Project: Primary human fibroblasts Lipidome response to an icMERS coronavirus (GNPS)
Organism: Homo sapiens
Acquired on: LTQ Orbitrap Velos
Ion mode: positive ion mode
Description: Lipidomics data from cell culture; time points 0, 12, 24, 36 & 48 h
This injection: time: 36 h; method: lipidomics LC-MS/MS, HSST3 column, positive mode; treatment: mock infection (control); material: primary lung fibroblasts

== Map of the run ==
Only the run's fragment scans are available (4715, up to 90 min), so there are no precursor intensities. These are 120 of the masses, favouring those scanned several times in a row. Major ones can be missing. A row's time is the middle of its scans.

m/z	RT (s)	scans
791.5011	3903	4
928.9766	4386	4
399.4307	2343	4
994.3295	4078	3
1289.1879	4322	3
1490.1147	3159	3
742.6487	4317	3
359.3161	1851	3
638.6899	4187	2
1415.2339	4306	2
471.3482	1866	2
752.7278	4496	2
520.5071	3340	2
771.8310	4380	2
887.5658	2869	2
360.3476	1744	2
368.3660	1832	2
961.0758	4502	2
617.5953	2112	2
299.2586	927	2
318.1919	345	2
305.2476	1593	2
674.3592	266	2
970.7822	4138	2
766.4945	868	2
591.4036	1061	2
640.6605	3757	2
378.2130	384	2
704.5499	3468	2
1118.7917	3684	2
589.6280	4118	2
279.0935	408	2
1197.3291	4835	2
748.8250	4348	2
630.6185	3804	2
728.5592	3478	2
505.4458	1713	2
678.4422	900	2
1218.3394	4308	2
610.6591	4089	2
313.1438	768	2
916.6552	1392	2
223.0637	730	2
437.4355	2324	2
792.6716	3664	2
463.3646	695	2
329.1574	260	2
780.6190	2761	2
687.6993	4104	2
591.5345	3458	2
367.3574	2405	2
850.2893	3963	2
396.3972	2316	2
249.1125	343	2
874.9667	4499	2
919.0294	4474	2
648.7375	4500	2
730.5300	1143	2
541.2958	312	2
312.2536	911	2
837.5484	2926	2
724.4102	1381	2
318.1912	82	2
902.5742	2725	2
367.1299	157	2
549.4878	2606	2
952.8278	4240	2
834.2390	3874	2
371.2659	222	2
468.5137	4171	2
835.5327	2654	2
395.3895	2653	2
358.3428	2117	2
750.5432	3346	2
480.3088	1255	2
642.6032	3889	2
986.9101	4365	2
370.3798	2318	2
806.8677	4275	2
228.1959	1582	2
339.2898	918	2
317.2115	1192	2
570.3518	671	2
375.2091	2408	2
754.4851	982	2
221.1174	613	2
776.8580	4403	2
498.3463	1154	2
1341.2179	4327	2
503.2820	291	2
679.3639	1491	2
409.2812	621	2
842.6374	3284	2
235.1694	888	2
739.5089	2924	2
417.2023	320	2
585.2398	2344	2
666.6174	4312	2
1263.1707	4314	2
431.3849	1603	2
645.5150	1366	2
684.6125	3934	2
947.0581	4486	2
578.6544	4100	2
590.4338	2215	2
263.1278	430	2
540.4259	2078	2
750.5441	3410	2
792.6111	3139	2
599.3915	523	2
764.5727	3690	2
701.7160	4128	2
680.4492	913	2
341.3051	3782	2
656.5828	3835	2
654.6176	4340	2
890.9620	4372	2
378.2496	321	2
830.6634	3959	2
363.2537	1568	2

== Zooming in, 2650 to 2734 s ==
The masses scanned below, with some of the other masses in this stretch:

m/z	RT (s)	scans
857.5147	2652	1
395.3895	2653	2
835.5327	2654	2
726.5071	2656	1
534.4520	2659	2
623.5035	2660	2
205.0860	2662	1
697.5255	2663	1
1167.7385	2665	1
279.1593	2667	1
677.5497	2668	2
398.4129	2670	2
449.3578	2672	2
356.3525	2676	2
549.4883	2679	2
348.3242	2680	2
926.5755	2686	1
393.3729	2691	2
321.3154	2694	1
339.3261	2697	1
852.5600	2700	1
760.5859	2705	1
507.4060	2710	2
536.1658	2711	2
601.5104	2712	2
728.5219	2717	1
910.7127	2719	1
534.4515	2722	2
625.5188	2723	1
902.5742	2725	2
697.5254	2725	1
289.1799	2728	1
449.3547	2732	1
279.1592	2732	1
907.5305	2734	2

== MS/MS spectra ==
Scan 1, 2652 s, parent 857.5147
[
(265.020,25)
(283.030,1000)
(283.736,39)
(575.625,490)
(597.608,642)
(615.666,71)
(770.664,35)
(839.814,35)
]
Ion formula probably C43H79NaO13P+. A better scan would help confirm this. Much of the strong signal is not assigned to this ion.

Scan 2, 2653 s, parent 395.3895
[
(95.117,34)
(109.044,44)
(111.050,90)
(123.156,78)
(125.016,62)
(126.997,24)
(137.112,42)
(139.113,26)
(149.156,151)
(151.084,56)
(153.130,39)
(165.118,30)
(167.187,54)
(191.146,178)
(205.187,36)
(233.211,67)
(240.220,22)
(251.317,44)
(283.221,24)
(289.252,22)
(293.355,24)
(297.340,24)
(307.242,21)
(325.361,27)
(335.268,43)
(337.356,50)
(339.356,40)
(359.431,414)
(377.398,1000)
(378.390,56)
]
Ion formula C26H51O2+; adduct and structure open. A better scan would help confirm this. Much of the strong signal is not assigned to this ion.

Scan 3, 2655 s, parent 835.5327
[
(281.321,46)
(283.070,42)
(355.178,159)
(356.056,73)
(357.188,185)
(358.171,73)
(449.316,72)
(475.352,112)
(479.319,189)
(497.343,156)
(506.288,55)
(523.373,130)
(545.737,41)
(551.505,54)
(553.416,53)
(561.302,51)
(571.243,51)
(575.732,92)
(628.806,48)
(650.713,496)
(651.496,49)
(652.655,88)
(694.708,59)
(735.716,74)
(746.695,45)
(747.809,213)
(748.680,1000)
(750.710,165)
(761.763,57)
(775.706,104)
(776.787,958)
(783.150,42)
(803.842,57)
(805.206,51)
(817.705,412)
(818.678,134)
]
Ion formula probably C43H80O13P+. Another ion of the same compound would help confirm this. Much of the strong signal is not assigned to this ion.

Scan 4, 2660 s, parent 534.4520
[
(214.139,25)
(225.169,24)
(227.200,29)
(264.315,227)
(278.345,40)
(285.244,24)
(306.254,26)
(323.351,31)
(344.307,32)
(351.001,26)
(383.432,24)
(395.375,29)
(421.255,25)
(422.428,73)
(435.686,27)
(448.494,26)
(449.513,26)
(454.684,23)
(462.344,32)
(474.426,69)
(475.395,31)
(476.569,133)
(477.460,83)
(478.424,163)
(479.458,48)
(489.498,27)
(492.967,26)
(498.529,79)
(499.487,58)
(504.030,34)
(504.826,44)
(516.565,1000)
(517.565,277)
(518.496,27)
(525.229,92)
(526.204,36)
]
Ion formula probably C33H60NO4+. A better scan would help confirm this.

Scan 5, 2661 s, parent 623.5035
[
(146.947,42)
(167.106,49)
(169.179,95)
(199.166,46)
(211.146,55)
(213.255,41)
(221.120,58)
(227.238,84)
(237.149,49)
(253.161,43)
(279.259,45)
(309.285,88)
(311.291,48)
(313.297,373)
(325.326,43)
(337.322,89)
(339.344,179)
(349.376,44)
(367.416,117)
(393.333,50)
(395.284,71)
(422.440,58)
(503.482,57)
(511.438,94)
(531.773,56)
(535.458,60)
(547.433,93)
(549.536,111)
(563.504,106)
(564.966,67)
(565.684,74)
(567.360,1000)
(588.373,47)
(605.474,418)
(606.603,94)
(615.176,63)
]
Ion formula C41H67O4+; adduct and structure open. A better scan would help confirm this. Much of the strong signal is not assigned to this ion.

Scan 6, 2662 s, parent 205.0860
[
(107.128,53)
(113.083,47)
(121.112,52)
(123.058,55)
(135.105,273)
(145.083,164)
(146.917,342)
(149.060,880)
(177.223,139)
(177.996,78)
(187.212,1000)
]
Ion formula C12H13O3+; adduct and structure open. A better scan would help confirm this. Much of the strong signal is not assigned to this ion.

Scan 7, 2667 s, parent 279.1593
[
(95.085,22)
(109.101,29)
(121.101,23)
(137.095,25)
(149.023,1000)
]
Tentatively Dibutyl phthalate, CCCCOC(=O)c1ccccc1C(=O)OCCCC or a related isomer (C16H22O4, [M+H]+).
Assigned peaks: 149.023 C8H5O3+

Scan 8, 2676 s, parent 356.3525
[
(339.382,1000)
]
Ion formula C22H46NO2+; adduct and structure open. Much of the strong signal is not assigned to this ion.

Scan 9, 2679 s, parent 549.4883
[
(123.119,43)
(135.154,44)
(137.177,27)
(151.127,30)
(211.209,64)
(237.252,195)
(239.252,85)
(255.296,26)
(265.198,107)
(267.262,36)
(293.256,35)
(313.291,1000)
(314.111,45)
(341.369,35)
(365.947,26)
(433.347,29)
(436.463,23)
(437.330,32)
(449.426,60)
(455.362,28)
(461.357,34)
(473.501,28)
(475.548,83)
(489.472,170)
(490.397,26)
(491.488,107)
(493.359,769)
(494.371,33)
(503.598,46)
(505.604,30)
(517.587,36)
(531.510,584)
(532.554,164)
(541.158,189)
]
Ion formula C35H65O4+; adduct and structure open. A better scan would help confirm this. Much of the strong signal is not assigned to this ion.

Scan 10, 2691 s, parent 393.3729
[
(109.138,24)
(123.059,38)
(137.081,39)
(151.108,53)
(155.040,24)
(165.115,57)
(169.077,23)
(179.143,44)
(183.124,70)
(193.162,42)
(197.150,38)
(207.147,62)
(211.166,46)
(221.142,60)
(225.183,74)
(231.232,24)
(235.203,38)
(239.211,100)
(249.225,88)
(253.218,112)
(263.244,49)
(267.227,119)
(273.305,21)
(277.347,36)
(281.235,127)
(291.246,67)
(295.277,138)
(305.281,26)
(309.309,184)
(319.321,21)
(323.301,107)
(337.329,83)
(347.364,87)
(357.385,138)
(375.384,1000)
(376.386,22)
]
Ion formula probably C26H49O2+. A better scan would help confirm this. Much of the strong signal is not assigned to this ion.

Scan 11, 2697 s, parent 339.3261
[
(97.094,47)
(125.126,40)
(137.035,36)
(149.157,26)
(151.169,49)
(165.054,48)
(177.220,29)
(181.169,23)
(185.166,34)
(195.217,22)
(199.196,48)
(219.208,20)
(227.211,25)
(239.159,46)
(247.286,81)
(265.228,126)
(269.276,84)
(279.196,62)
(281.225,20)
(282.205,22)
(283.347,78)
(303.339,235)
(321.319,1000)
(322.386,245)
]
Ion formula probably C22H43O2+.

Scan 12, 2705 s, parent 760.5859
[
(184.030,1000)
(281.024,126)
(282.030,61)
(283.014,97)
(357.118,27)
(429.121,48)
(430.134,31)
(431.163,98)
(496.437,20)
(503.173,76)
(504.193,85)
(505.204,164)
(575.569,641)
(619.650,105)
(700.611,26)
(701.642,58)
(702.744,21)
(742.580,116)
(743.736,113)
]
Ion formula C42H83NO8P+; adduct and structure open.

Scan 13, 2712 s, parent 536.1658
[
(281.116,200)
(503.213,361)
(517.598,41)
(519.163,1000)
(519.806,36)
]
Reads as siloxane background ion. A better scan would help confirm this.

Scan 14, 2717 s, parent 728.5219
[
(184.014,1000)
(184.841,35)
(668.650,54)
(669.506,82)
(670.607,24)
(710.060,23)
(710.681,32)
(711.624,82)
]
Ranked ion formulas (unconfirmed): C40H75NO8P+, score 0.18.

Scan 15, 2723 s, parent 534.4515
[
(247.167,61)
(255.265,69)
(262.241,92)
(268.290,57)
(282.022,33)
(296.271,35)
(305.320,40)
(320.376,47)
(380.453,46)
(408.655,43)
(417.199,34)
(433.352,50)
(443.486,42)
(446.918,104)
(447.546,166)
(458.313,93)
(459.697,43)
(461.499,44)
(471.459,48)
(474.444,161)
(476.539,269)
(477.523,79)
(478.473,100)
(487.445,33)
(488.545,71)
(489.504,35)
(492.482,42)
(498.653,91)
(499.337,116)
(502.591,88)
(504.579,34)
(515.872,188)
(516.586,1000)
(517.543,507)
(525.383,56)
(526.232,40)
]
Ion formula probably C33H60NO4+. A better scan would help confirm this.

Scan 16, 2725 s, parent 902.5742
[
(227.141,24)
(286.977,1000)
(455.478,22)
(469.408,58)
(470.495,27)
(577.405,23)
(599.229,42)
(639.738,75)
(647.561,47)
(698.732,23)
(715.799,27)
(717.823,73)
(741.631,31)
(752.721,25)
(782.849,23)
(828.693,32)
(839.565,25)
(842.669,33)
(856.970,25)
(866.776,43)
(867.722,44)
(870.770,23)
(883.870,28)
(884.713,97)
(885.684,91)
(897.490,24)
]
Ion formula probably C47H85NO13P+. A better scan would help confirm this.

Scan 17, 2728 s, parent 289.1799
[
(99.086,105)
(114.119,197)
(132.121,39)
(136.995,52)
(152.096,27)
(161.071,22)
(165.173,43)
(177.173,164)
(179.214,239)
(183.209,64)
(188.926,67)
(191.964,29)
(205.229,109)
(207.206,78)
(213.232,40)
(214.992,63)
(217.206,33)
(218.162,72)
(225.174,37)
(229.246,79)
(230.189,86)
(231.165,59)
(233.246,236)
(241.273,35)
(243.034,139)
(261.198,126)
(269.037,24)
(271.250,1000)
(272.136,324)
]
Ion formula probably C18H25O3+. A better scan would help confirm this. Much of the strong signal is not assigned to this ion.

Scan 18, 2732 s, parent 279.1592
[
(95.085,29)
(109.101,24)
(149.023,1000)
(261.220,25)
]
Tentatively Dibutyl phthalate, CCCCOC(=O)c1ccccc1C(=O)OCCCC or a related isomer (C16H22O4, [M+H]+). Class: Benzene and substituted derivatives.
Assigned peaks: 149.023 C8H5O3+

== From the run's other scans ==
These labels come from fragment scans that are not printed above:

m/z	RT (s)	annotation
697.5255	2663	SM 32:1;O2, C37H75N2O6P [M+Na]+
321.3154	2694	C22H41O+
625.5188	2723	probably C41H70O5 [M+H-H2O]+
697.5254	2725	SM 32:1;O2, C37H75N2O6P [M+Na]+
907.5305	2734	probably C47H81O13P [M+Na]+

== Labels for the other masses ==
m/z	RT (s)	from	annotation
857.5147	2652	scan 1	tentatively C43H79NaO13P+ (the spectrum may be mixed)
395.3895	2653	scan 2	probably C26H51O2+ (the spectrum may be mixed)
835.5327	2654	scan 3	tentatively C43H80O13P+ (the spectrum may be mixed)
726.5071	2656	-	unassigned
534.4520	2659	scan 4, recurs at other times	tentatively C33H60NO4+ (perhaps background, or a peak's tail)
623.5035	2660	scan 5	probably C41H67O4+ (the spectrum may be mixed)
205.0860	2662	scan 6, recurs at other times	probably C12H13O3+ (the spectrum may be mixed) (perhaps background, or a peak's tail)
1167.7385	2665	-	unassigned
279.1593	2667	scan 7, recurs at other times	tentatively Dibutyl phthalate or an isomer, C16H22O4 [M+H]+, usually a lab contaminant (perhaps background, or a peak's tail)
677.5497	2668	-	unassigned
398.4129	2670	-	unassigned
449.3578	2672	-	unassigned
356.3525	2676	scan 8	probably C22H46NO2+ (the spectrum may be mixed)
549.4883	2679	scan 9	probably C35H65O4+ (the spectrum may be mixed)
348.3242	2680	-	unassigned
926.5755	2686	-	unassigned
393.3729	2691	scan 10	tentatively C26H49O2+ (the spectrum may be mixed)
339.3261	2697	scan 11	tentatively C22H43O2+
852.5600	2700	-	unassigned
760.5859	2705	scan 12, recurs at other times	probably C42H83NO8P+ (perhaps background, or a peak's tail)
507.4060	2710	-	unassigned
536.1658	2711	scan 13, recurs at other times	probably a siloxane background ion (perhaps background, or a peak's tail)
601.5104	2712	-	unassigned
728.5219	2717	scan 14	unassigned
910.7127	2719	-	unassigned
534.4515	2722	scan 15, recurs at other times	tentatively C33H60NO4+ (perhaps background, or a peak's tail)
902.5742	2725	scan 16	tentatively C47H85NO13P+
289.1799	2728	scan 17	tentatively C18H25O3+ (the spectrum may be mixed)
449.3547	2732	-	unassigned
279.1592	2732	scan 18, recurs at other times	tentatively Dibutyl phthalate or an isomer, C16H22O4 [M+H]+, usually a lab contaminant (perhaps background, or a peak's tail)